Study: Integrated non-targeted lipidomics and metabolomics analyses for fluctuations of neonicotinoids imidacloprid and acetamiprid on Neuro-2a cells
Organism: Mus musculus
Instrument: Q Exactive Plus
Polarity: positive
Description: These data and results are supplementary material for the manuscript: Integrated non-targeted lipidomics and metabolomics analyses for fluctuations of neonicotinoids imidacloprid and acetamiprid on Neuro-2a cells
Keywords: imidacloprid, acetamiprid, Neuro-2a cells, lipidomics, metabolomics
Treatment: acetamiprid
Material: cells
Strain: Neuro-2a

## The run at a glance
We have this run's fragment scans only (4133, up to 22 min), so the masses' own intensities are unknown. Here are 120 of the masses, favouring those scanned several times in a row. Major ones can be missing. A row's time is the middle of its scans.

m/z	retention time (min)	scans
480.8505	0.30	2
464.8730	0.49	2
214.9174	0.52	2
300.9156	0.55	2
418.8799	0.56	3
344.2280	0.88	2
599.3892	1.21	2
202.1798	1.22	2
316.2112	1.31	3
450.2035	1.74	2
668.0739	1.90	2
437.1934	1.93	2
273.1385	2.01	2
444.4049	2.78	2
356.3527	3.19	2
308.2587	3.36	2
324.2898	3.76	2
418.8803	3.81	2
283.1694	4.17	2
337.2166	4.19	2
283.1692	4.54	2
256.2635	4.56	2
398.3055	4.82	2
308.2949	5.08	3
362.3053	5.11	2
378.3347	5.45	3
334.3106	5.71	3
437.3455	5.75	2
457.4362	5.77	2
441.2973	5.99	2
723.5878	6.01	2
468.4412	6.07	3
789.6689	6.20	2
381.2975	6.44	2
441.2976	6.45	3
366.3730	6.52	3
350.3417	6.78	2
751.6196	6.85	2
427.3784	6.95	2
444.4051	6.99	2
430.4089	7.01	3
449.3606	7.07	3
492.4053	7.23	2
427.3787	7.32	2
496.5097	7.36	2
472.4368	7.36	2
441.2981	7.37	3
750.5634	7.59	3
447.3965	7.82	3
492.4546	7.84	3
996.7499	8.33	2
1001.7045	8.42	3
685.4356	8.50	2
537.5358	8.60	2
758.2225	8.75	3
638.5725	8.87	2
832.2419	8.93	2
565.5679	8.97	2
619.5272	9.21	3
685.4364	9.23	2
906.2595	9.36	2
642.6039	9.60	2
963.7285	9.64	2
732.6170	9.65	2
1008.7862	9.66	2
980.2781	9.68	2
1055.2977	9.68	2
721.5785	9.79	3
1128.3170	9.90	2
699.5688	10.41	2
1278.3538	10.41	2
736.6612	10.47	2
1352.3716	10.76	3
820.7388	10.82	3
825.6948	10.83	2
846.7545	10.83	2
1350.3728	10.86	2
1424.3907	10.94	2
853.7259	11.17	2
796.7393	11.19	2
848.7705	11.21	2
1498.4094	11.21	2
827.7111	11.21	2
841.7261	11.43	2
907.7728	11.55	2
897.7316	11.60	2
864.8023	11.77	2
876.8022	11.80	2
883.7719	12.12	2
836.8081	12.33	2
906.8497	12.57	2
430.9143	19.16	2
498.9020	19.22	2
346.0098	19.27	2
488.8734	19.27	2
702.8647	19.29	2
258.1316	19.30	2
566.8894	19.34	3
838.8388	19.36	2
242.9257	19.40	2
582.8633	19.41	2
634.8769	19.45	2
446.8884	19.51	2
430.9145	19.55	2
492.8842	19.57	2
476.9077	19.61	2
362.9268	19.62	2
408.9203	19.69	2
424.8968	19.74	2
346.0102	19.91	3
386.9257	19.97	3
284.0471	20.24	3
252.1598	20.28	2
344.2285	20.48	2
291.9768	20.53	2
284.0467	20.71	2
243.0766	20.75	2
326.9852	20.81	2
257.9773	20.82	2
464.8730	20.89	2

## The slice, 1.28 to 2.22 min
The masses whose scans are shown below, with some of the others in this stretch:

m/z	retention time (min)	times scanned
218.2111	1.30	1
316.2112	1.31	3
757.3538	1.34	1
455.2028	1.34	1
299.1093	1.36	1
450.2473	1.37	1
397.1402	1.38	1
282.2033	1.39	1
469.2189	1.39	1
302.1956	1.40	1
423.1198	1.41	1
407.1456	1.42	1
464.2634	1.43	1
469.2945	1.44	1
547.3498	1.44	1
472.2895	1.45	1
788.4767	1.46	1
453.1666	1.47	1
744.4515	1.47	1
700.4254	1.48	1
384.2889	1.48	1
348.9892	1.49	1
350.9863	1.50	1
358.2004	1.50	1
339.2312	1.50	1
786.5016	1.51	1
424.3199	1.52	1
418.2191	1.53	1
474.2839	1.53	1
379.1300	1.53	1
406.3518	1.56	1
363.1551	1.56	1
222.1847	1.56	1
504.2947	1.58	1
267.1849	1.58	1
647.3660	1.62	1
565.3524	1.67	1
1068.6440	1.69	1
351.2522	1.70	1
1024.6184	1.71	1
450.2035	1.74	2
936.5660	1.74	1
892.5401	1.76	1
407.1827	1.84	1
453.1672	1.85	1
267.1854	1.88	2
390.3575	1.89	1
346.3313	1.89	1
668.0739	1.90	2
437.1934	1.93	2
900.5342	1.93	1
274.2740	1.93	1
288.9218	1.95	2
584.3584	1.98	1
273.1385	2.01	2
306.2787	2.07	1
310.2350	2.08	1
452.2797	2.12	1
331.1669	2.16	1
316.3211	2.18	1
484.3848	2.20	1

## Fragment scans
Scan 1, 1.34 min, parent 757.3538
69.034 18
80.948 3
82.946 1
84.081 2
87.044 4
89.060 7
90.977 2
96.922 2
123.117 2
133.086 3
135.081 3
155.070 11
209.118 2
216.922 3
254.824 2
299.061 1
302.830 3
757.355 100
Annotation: Small ions: 89.060 C4H9O2+, 87.044 C4H7O2+, 84.081 C5H10N+, 69.034 C4H5O+. Candidate ion formulas, none certain: C39H53N2O13+, score 0.15.

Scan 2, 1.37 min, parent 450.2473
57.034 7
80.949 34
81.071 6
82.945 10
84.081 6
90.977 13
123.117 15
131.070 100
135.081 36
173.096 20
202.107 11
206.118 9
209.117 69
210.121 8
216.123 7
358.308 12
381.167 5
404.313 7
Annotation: Small ions: 84.081 C5H10N+, 81.071 C6H9+, 57.034 C3H5O+. Candidate ion formulas, none certain: C24H36NO7+, score 0.22.

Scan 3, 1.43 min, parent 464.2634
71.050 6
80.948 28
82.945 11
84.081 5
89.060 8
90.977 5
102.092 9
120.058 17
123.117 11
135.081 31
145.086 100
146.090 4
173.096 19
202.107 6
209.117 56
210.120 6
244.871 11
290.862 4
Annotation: Small ions: 102.092 C5H12NO+, 89.060 C4H9O2+, 84.081 C5H10N+, 71.050 C4H7O+. Candidate ion formulas, none certain: C25H38NO7+, score 0.50.

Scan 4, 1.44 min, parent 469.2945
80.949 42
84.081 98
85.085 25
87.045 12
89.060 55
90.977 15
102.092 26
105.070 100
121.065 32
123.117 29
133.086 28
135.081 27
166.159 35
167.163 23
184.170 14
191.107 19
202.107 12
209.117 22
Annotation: Small ions: 166.159 C11H20N+, 121.065 C8H9O+, 105.070 C8H9+, 89.060 C4H9O2+, 84.081 C5H10N+.

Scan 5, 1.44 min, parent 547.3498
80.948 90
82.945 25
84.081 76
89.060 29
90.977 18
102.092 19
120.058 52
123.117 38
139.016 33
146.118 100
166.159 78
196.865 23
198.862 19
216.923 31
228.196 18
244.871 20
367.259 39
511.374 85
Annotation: Precursor loses HCl to 511.374. Small ions: 166.159 C11H20N+, 102.092 C5H12NO+, 89.060 C4H9O2+, 84.081 C5H10N+.

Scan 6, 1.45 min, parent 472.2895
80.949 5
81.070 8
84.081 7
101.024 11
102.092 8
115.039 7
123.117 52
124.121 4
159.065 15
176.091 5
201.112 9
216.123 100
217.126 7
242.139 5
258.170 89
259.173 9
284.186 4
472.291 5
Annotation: Small ions: 115.039 C5H7O3+, 102.092 C5H12NO+, 101.024 C4H5O3+, 84.081 C5H10N+, 81.070 C6H9+. Candidate ion formulas, none certain: C24H42NO8+, score 0.60.

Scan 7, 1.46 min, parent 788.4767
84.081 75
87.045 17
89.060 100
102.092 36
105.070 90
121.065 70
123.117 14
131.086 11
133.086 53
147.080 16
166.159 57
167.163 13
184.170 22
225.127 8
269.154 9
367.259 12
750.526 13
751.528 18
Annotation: Best ion formula, uncertain: C40H70NO14+. This scan alone may not settle the call. Estimated probability 0.76.

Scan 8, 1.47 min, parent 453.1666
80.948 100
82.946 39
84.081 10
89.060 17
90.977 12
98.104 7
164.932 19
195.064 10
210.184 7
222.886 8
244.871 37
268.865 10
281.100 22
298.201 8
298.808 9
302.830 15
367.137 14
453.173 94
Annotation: Small ions: 89.060 C4H9O2+, 84.081 C5H10N+.

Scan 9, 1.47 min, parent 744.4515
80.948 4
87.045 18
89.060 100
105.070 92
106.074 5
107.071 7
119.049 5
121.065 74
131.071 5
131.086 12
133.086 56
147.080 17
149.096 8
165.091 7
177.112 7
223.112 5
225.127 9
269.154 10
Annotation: Ion C38H66NO13+, likely [M+NH4]+ of C38H62O13; structure open. Estimated probability 0.87.

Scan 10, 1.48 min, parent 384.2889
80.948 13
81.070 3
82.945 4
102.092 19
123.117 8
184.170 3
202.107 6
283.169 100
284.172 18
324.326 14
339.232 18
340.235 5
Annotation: Precursor loses C2H7N to 339.232. Composition C25H38NO2+; not identified further. This scan alone may not settle the call. Estimated probability 0.91.

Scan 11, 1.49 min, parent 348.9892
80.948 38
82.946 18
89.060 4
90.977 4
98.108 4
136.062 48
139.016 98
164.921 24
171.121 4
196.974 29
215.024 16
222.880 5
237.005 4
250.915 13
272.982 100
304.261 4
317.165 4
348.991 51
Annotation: [M+Na]+ of C9H18Cl3O4P; best candidate, uncertain: Tris(1-chloro-2-propyl)phosphate, CC(CCl)OP(=O)(OC(C)CCl)OC(C)CCl.

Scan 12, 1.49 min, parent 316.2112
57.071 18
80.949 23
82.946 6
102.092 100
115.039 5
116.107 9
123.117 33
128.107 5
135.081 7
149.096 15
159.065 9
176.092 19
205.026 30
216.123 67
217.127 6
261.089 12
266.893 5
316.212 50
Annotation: [M+H]+ of C16H29NO5; a weak lead is COC(=O)CCC(=O)OCCN1C(C)(C)CC(O)CC1(C)C or something close to it. Estimated probability 0.50.
Candidates for C16H29NO5 [M+H]+, with the chance of each:
  COC(=O)CCC(=O)OCCN1C(C)(C)CC(O)CC1(C)C (0.40)
  C=C(CC(=O)OC)OOCCN1C(C)(C)CC(O)CC1(C)C (0.17)
  COC(=O)CCC(=O)OCCN1C(C)(C)CCC(O)C1(C)C (0.03)
  none of these (0.40)

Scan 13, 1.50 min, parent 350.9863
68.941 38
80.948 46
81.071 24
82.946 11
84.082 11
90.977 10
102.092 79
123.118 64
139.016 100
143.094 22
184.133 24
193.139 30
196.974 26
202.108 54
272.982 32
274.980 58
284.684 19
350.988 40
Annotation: Small ions: 102.092 C5H12NO+, 84.082 C5H10N+, 81.071 C6H9+.

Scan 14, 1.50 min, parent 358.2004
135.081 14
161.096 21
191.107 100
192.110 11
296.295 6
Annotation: Likely Bisphenol A diglycidyl ether, CC(C)(c1ccc(OCC2CO2)cc1)c1ccc(OCC2CO2)cc1 (C21H24O4, [M+NH4]+). Estimated probability 0.90.
Candidates for C21H24O4 [M+NH4]+, with the chance of each:
  Bisphenol A diglycidyl ether, CC(C)(c1ccc(OCC2CO2)cc1)c1ccc(OCC2CO2)cc1 (0.90)
  none of these (0.10)

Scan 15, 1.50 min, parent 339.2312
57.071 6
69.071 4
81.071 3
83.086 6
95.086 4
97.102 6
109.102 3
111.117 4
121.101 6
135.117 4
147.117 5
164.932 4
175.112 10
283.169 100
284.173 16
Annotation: Precursor loses C4H8 to 283.169. Best ion formula, uncertain: C23H31O2+. This scan alone may not settle the call. Estimated probability 0.88.

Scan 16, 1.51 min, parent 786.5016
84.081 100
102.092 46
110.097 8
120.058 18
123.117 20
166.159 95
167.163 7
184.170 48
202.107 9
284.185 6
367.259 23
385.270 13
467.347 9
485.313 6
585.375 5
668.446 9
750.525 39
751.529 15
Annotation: Precursor loses HCl to 750.525. Small ions: 166.159 C11H20N+, 110.097 C7H12N+, 102.092 C5H12NO+, 84.081 C5H10N+.

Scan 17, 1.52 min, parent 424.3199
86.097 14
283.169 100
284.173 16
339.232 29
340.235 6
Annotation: Small ions: 86.097 C5H12N+. Candidate ion formulas, none certain: C28H42NO2+, score 0.60.

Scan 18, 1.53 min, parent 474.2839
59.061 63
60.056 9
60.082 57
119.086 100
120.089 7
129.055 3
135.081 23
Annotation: Small ions: 119.086 C9H11+, 60.082 C3H10N+, 59.061 C2H7N2+.

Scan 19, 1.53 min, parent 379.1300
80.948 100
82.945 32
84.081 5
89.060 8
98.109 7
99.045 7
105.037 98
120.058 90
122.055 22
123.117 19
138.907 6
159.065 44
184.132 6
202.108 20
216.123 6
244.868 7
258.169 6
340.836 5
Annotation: Elutes with scan 14, and together they fit one molecule, C21H24O4, as [M+NH4]+ there and [M+K]+ here. The ion is then C21H24KO4+.

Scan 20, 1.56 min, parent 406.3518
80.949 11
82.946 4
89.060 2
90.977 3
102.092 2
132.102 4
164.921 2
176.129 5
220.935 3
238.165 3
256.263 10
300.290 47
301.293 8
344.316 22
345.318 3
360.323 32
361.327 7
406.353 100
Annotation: [M+H]+ of C22H47NO5; probably CCCCCCCCCCCCN(CCOCCO)CCOCCOCCO or a near isomer. Estimated probability 0.74. Class: Organonitrogen compounds.

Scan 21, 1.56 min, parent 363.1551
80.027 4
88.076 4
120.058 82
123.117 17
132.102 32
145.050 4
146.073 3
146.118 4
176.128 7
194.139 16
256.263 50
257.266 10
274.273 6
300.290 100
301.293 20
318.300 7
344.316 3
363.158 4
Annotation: Elutes with scan 14, and together they fit one molecule, C21H24O4, as [M+NH4]+ there and [M+Na]+ here. The ion is then C21H24NaO4+.

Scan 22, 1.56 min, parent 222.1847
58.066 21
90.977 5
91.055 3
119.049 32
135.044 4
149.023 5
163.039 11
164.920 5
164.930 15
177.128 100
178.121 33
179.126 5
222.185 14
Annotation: Composition C14H24NO+; not identified further. Estimated probability 0.96.

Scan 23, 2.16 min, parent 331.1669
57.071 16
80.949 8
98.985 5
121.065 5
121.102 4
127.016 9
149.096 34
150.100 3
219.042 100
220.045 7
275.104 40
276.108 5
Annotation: Ion C16H28O5P+, likely [M+H]+ of C16H27O5P; structure open. Estimated probability 0.96.
Candidates for C16H27O5P [M+H]+, with the chance of each:
  (3,5-ditert-butyl-4-hydroxyphenyl) dimethyl phosphate, COP(=O)(OC)Oc1cc(C(C)(C)C)c(O)c(C(C)(C)C)c1 (0.50)
  none of these (0.50)

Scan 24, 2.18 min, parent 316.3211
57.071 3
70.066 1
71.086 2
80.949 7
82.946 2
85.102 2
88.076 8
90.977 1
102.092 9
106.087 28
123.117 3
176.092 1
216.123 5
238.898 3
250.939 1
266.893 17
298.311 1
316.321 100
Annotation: Composition C19H42NO2+; not identified further. Estimated probability 0.96.

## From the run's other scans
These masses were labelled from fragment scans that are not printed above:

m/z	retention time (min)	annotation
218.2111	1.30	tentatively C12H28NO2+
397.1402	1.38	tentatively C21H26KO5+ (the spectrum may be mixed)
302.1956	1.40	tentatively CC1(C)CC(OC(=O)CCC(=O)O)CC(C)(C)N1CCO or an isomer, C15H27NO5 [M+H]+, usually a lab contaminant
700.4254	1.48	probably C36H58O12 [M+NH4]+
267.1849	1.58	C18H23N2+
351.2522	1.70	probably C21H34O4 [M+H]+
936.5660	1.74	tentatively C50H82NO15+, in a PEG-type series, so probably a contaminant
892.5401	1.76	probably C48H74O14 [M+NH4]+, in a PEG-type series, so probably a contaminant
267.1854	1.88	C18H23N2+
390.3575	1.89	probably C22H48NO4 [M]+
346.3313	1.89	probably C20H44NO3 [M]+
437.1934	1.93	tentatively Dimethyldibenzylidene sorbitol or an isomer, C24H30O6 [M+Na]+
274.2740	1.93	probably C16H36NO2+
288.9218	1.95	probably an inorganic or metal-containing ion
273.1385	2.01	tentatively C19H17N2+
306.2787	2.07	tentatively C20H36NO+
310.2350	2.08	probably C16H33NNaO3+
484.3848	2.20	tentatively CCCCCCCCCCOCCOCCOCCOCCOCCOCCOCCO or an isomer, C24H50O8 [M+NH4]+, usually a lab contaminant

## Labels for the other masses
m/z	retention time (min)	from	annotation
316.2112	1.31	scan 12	tentatively COC(=O)CCC(=O)OCCN1C(C)(C)CC(O)CC1(C)C or an isomer, C16H29NO5 [M+H]+, usually a lab contaminant
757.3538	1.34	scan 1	no label
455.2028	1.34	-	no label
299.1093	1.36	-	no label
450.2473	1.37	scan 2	no label
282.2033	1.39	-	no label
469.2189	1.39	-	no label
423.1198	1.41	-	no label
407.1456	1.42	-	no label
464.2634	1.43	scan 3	no label
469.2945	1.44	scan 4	no label
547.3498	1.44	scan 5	no label
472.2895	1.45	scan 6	no label
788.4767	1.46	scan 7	tentatively C40H70NO14+
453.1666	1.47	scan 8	no label
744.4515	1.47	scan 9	probably C38H62O13 [M+NH4]+
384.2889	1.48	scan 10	probably C25H38NO2+
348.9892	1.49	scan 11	tentatively Tris(1-chloro-2-propyl)phosphate, C9H18Cl3O4P [M+Na]+, usually a lab contaminant
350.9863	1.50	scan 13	no label
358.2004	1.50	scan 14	likely Bisphenol A diglycidyl ether, C21H24O4 [M+NH4]+, usually a lab contaminant
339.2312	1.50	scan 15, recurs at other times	tentatively C23H31O2+ (perhaps background, or a peak's tail)
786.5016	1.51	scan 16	no label
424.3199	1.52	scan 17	no label
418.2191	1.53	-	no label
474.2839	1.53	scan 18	no label
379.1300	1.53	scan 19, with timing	probably [M+K]+ of the molecule that gives 358.2004 (likely Bisphenol A diglycidyl ether), usually a lab contaminant
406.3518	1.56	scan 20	likely CCCCCCCCCCCCN(CCOCCO)CCOCCOCCO or an isomer, C22H47NO5 [M+H]+, usually a lab contaminant
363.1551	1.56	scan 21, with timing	probably [M+Na]+ of the molecule that gives 358.2004 (likely Bisphenol A diglycidyl ether), usually a lab contaminant
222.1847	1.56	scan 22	C14H24NO+
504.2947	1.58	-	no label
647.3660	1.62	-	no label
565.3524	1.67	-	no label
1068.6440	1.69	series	likely an ethoxylated polymer, in a series with steps of C2H4O
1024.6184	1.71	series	likely an ethoxylated polymer, in a series with steps of C2H4O
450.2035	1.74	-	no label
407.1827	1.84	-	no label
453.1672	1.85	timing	probably [M+K]+ of the molecule that gives 437.1934 (tentatively Dimethyldibenzylidene sorbitol or an isomer)
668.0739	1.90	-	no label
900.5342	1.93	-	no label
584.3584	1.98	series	likely an ethoxylated polymer, in a series with steps of C2H4O
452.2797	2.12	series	likely an ethoxylated polymer, in a series with steps of C2H4O
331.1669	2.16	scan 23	probably C16H27O5P [M+H]+
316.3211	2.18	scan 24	C19H42NO2+

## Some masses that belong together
- At 1.50 min, 3 masses probably come from one molecule, likely Bisphenol A diglycidyl ether (C21H24O4), usually a lab contaminant: 358.2004 [M+NH4]+, 363.1551 [M+Na]+ and 379.1300 [M+K]+.
- At 1.93 min, 2 masses probably come from one molecule, tentatively Dimethyldibenzylidene sorbitol or an isomer (C24H30O6): 437.1934 [M+Na]+ and 453.1672 [M+K]+.